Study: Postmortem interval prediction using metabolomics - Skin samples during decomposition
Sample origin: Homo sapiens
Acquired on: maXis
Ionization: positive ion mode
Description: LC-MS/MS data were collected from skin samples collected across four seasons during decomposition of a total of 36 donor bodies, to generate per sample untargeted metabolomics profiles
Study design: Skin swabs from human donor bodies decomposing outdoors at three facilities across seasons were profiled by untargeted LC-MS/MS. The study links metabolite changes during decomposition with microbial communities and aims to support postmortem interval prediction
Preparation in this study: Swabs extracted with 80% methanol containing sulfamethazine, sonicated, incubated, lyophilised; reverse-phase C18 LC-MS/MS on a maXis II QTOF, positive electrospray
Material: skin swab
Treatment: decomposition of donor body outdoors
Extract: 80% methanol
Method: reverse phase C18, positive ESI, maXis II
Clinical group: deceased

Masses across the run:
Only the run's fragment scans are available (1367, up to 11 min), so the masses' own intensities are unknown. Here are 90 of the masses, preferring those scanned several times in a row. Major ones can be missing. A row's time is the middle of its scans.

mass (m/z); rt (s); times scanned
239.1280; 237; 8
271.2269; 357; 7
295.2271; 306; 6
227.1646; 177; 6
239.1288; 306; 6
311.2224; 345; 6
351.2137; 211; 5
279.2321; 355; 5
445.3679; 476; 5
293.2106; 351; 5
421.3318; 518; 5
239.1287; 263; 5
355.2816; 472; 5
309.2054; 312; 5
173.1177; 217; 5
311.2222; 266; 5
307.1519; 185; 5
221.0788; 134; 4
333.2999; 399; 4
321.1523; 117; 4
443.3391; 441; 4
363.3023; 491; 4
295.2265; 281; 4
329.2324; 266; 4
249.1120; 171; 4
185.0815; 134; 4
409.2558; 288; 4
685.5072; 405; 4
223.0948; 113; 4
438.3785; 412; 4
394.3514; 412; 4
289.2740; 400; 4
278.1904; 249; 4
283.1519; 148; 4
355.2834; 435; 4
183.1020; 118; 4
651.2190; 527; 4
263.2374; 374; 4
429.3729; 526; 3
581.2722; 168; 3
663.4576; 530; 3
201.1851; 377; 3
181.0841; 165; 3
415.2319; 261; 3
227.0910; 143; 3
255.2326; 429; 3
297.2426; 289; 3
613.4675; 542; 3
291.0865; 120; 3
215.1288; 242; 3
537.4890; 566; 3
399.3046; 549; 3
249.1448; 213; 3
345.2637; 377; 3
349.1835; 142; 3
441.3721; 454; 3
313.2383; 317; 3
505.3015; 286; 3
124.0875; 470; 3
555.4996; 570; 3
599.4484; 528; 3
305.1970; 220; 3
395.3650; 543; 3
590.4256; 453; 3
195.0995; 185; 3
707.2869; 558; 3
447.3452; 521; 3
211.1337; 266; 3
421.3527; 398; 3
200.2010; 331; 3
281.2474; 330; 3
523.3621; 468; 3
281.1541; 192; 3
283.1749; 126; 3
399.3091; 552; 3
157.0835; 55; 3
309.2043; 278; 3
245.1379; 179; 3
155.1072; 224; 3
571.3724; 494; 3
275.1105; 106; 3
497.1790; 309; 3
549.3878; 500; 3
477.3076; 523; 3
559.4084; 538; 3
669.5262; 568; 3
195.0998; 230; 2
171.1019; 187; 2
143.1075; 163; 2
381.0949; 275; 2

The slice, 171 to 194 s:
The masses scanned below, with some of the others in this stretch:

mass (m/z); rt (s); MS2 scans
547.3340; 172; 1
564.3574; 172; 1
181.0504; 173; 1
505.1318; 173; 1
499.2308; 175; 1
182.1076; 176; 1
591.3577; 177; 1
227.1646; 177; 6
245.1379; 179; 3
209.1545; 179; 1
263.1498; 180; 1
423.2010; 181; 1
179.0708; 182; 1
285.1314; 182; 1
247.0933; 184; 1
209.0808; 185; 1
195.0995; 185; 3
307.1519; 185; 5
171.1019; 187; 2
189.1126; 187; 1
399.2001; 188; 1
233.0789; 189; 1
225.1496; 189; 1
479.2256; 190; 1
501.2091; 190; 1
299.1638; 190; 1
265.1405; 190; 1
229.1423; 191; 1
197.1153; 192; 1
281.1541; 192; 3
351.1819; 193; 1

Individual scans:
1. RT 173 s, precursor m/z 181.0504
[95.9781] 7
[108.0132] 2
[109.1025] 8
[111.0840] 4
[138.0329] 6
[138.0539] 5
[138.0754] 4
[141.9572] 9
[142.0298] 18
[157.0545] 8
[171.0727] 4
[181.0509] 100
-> Best ion formula, uncertain: C9H9O4+. This scan alone may not settle the call.

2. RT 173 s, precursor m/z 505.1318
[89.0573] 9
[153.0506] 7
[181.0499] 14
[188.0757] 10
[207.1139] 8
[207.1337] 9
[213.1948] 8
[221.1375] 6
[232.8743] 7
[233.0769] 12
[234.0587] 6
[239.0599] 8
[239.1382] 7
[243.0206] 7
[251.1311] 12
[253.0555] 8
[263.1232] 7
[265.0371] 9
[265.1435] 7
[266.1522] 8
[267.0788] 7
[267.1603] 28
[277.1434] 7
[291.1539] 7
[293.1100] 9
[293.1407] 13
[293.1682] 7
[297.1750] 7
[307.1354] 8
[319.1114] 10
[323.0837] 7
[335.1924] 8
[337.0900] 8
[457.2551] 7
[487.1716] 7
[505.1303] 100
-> Likely formula C22H26O12 ([M+Na]+, ion C22H26NaO12+). Confidence 0.87. Class: Tannins. This ion alone may not settle the call.
Assigned peaks:
  m/z 505.1303 C22H26NaO12+ precursor
  m/z 293.1407 C16H21O5+
  m/z 267.1603 C15H23O4+
  m/z 265.0371 C12H9O7+
  m/z 263.1232 C13H20NaO4+
  m/z 239.1382 C15H20NaO+
  m/z 233.0769 C11H14NaO4+
  m/z 221.1375 C10H21O5+
  m/z 207.1337 C11H20NaO2+
  m/z 181.0499 C9H9O4+
  m/z 153.0506 C6H10NaO3+

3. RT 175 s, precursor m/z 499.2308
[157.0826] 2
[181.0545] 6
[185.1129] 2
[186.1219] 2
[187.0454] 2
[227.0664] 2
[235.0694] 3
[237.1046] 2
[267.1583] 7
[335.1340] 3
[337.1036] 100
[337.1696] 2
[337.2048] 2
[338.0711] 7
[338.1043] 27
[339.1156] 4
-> Best ion formula, uncertain: C26H36NaO8+. This ion alone may not settle the call. Confidence 0.69.
Assigned peaks:
  m/z 337.1036 C18H18NaO5+

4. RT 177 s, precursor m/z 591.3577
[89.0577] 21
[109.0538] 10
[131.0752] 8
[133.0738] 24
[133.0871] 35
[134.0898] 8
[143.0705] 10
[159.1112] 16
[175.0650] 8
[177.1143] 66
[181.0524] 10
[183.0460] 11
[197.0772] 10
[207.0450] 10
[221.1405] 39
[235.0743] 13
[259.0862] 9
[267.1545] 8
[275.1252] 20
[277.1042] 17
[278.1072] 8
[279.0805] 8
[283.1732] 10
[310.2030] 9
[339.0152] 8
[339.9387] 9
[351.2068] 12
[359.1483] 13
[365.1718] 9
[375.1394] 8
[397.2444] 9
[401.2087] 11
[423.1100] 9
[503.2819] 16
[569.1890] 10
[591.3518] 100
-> Ion formula C26H55O14+; adduct and structure open. This scan alone may not settle the call.

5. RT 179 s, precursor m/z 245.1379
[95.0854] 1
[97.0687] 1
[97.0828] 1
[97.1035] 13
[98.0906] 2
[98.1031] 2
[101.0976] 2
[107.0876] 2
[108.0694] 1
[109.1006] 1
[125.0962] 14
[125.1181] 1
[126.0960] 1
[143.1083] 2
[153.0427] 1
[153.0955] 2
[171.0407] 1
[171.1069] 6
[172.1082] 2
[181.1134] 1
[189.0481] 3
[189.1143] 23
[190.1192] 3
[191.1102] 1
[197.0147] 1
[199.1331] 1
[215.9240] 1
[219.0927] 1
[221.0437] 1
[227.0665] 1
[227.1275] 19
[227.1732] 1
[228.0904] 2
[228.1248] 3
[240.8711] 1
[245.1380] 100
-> Ion formula C12H21O5+; adduct and structure open. Confidence 0.96.
Assigned peaks:
  m/z 245.1380 C12H21O5+ precursor
  m/z 227.1275 C12H19O4+ (loss of H2O)
  m/z 199.1331 C11H19O3+ (loss of CH2O2)
  m/z 189.1143 C9H17O4+ (loss of C3H4O)
  m/z 143.1083 C8H15O2+
  m/z 125.0962 C8H13O+
  m/z 101.0976 C6H13O+
  m/z 95.0854 C7H11+

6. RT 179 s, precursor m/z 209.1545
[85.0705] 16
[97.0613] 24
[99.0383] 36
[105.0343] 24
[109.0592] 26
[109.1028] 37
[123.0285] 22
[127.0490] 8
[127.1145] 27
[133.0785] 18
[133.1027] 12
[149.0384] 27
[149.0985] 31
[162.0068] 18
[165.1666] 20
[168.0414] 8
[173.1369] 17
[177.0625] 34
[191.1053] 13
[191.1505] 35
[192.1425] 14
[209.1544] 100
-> Best ion formula, uncertain: C13H21O2+. This scan alone may not settle the call.

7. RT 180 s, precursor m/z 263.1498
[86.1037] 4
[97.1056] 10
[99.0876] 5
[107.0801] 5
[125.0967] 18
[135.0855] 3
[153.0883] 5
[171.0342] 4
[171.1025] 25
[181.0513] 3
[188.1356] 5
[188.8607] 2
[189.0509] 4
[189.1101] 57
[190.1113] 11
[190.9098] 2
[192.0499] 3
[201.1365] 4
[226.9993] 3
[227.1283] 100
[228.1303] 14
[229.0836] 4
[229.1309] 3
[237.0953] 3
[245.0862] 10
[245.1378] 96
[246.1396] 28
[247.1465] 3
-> Likely formula C12H22O6 ([M+H]+, ion C12H23O6+). Confidence 0.93. Class: Hydroxy acids and derivatives. This scan alone may not settle the call.
Assigned peaks:
  m/z 245.1378 C12H21O5+ (loss of H2O)
  m/z 227.1283 C12H19O4+ (loss of 2 H2O)
  m/z 171.1025 C9H15O3+ (loss of C3H8O3)
  m/z 125.0967 C8H13O+

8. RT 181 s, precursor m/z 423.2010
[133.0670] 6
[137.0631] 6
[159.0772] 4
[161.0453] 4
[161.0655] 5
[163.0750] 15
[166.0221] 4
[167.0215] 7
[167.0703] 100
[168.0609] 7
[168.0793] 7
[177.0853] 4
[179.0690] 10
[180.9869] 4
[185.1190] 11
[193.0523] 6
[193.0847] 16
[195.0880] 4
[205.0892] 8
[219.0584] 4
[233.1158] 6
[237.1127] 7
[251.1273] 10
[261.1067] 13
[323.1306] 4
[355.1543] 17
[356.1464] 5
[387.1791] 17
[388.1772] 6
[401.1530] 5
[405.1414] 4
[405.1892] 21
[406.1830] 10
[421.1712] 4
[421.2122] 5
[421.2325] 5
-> Best ion formula, uncertain: C22H31O8+. Confidence 0.66.
Assigned peaks:
  m/z 405.1892 C22H29O7+ (loss of H2O)
  m/z 387.1791 C22H27O6+ (loss of 2 H2O)
  m/z 355.1543 C21H23O5+
  m/z 323.1306 C20H19O4+
  m/z 251.1273 C14H19O4+
  m/z 237.1127 C13H17O4+
  m/z 233.1158 C14H17O3+
  m/z 193.0847 C11H13O3+
  m/z 185.1190 C10H17O3+
  m/z 179.0690 C10H11O3+
  m/z 167.0703 C9H11O3+
  m/z 163.0750 C10H11O2+
Chance of each structure for C22H30O8 [M+H]+:
  5,5'-Dimethoxysecoisolariciresinol, COc1cc(CC(CO)C(CO)Cc2cc(OC)c(O)c(OC)c2)cc(OC)c1O: 0.38
  other: 0.62

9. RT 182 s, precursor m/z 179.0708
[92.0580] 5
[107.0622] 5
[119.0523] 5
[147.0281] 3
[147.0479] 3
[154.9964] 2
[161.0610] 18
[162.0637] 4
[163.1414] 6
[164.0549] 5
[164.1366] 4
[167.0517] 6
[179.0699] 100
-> Likely formula C10H10O3 ([M+H]+, ion C10H11O3+).

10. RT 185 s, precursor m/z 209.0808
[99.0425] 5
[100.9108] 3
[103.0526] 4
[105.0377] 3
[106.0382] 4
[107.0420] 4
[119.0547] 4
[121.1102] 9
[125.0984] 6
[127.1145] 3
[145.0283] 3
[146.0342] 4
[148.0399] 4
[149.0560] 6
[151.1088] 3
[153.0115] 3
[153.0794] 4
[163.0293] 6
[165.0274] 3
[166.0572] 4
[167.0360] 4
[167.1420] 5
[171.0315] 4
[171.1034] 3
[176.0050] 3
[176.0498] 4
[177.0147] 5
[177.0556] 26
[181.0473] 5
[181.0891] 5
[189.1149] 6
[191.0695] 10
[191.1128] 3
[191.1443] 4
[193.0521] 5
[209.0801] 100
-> Best ion formula, uncertain: C11H13O4+.

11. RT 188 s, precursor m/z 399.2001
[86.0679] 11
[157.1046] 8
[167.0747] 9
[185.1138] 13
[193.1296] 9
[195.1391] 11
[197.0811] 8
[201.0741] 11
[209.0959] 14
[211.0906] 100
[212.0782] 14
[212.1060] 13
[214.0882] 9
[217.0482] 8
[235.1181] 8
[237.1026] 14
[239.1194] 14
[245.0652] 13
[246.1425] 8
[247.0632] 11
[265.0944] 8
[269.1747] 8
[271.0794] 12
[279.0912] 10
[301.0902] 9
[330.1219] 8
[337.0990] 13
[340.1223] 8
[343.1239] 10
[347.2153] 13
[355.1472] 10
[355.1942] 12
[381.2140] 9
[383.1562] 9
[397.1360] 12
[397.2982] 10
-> Best ion formula, uncertain: C18H32NaO8+. This ion alone may not settle the call. Much of the strong signal is not assigned to this ion.

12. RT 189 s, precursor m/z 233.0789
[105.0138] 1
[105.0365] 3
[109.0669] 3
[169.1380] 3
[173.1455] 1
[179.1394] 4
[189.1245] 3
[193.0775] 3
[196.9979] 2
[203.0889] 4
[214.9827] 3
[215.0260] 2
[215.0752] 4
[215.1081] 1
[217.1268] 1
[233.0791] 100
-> Best ion formula, uncertain: C11H14NaO4+. This ion alone may not settle the call.

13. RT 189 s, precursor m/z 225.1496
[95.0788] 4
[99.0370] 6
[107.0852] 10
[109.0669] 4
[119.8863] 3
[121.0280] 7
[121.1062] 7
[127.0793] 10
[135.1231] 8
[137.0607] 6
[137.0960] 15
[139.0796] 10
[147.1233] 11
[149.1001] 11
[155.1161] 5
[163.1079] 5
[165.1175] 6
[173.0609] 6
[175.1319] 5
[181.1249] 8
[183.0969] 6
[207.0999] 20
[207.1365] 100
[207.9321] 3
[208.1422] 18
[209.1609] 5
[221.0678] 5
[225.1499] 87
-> Best ion formula, uncertain: C13H21O3+. Confidence 0.62.
Assigned peaks:
  m/z 225.1499 C13H21O3+ precursor
  m/z 207.1365 C13H19O2+ (loss of H2O)
  m/z 175.1319 C9H19O3+ (loss of C4H2)
  m/z 137.0960 C9H13O+ (loss of C4H8O2)
  m/z 137.0607 C8H9O2+ (loss of C5H12O)
  m/z 121.0280 C7H5O2+
  m/z 107.0852 C8H11+

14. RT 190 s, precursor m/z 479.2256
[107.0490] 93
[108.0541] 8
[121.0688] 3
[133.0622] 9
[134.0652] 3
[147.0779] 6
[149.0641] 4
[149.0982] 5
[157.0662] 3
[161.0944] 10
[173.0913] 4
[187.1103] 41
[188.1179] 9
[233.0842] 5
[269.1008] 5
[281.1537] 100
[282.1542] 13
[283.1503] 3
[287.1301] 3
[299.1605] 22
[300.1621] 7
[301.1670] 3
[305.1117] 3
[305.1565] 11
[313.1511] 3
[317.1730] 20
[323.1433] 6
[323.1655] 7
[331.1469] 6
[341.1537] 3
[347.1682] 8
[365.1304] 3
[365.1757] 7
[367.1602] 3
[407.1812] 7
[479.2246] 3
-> [M+H]+ of C25H34O9; a weak lead is OCC1OC(OC(CCc2ccc(O)cc2)CC(O)CCc2ccc(O)cc2)C(O)C(O)C1O or something close to it. Confidence 0.52. Class: Diarylheptanoids.
Assigned peaks:
  m/z 479.2246 C25H35O9+ precursor
  m/z 407.1812 C25H27O5+
  m/z 365.1757 C23H25O4+
  m/z 317.1730 C19H25O4+
  m/z 305.1565 C14H25O7+
  m/z 281.1537 C19H21O2+
  m/z 269.1008 C13H17O6+
  m/z 187.1103 C13H15O+
  m/z 107.0490 C7H7O+
Chance of each structure for C25H34O9 [M+H]+:
  OCC1OC(OC(CCc2ccc(O)cc2)CC(O)CCc2ccc(O)cc2)C(O)C(O)C1O: 0.32
  OCC1OC(OC(CCc2ccc(O)cc2)C(O)CCCc2ccc(O)cc2)C(O)C(O)C1O: 0.04
  other: 0.64

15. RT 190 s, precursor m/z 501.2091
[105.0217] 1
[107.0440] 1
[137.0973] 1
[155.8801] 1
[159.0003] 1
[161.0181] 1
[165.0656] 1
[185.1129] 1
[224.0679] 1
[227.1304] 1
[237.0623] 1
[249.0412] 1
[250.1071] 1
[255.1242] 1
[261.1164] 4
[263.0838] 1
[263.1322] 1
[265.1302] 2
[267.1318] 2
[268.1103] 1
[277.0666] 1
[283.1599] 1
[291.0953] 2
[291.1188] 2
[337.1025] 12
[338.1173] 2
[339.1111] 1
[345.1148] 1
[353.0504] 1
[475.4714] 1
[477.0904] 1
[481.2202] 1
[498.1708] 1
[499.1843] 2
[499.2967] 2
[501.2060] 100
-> Appears at about the same time as scan 14, and together they fit one molecule, C25H34O9, as [M+H]+ there and [M+Na]+ here. That would make the ion C25H34NaO9+.
Assigned peaks:
  m/z 501.2060 C25H34NaO9+ precursor
  m/z 339.1111 C16H19O8+
  m/z 337.1025 C18H18NaO5+
  m/z 291.1188 C14H20NaO5+
  m/z 277.0666 C12H14NaO6+
  m/z 265.1302 C11H21O7+
  m/z 255.1242 C13H19O5+
  m/z 249.0412 C12H9O6+
  m/z 237.0623 C8H13O8+
  m/z 227.1304 C12H19O4+
  m/z 185.1129 C8H18NaO3+
  m/z 137.0973 C9H13O+

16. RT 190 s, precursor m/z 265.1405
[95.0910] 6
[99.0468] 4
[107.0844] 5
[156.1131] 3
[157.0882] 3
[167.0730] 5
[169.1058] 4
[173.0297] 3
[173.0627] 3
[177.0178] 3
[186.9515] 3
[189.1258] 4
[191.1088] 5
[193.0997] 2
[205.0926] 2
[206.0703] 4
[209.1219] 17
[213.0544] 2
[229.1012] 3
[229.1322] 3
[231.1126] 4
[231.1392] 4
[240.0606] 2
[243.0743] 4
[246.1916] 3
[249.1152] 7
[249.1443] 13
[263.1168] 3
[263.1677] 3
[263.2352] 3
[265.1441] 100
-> Best ion formula, uncertain: C15H21O4+. This scan alone may not settle the call.

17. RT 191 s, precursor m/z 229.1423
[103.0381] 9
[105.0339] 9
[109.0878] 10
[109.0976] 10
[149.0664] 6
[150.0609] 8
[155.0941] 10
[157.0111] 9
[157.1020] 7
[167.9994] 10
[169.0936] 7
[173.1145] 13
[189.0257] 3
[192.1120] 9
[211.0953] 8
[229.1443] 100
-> Best ion formula, uncertain: C12H21O4+. This spectrum alone may not be enough to confirm it.

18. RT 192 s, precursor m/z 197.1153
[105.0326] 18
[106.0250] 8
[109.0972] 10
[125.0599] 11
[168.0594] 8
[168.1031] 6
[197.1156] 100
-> Best ion formula, uncertain: C11H17O3+. This scan alone may not settle the call.

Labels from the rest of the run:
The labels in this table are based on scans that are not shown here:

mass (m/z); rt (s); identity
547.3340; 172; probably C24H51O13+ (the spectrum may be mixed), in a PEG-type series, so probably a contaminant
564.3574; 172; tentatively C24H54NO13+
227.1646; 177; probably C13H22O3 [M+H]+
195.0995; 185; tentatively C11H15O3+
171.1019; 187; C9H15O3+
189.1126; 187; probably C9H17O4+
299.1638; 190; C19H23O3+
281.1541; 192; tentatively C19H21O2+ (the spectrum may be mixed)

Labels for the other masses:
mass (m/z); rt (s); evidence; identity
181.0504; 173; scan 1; tentatively C9H9O4+
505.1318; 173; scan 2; probably C22H26O12 [M+Na]+
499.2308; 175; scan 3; tentatively C26H36NaO8+
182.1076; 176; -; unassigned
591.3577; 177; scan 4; probably C26H55O14+, in a PEG-type series, so probably a contaminant
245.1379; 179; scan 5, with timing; probably [M+H-H2O]+ of the molecule that gives 263.1498 (C12H22O6)
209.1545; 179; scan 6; tentatively C13H21O2+
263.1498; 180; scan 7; probably C12H22O6 [M+H]+
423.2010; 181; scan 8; tentatively C22H31O8+
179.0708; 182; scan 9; probably C10H10O3 [M+H]+
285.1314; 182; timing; probably [M+Na]+ of the molecule that gives 263.1498 (C12H22O6)
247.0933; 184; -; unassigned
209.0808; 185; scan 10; tentatively C11H13O4+
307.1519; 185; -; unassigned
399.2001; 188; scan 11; tentatively C18H32NaO8+ (the spectrum may be mixed)
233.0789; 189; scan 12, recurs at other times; tentatively C11H14NaO4+ (perhaps background, or a peak's tail)
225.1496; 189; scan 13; tentatively C13H21O3+
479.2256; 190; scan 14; tentatively OCC1OC(OC(CCc2ccc(O)cc2)CC(O)CCc2ccc(O)cc2)C(O)C(O)C1O or an isomer, C25H34O9 [M+H]+
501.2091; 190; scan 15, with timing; probably [M+Na]+ of the molecule that gives 479.2256 (C25H34O9)
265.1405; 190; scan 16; tentatively C15H21O4+
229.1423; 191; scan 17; tentatively C12H21O4+
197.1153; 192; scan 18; tentatively C11H17O3+
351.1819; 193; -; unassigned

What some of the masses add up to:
- At 180 s, 3 masses probably come from one molecule, C12H22O6: 263.1498 [M+H]+, 285.1314 [M+Na]+ and 245.1379 [M+H-H2O]+.
- At 190 s, 2 masses probably come from one molecule, tentatively OCC1OC(OC(CCc2ccc(O)cc2)CC(O)CCc2ccc(O)cc2)C(O)C(O)C1O or an isomer (C25H34O9): 479.2256 [M+H]+ and 501.2091 [M+Na]+.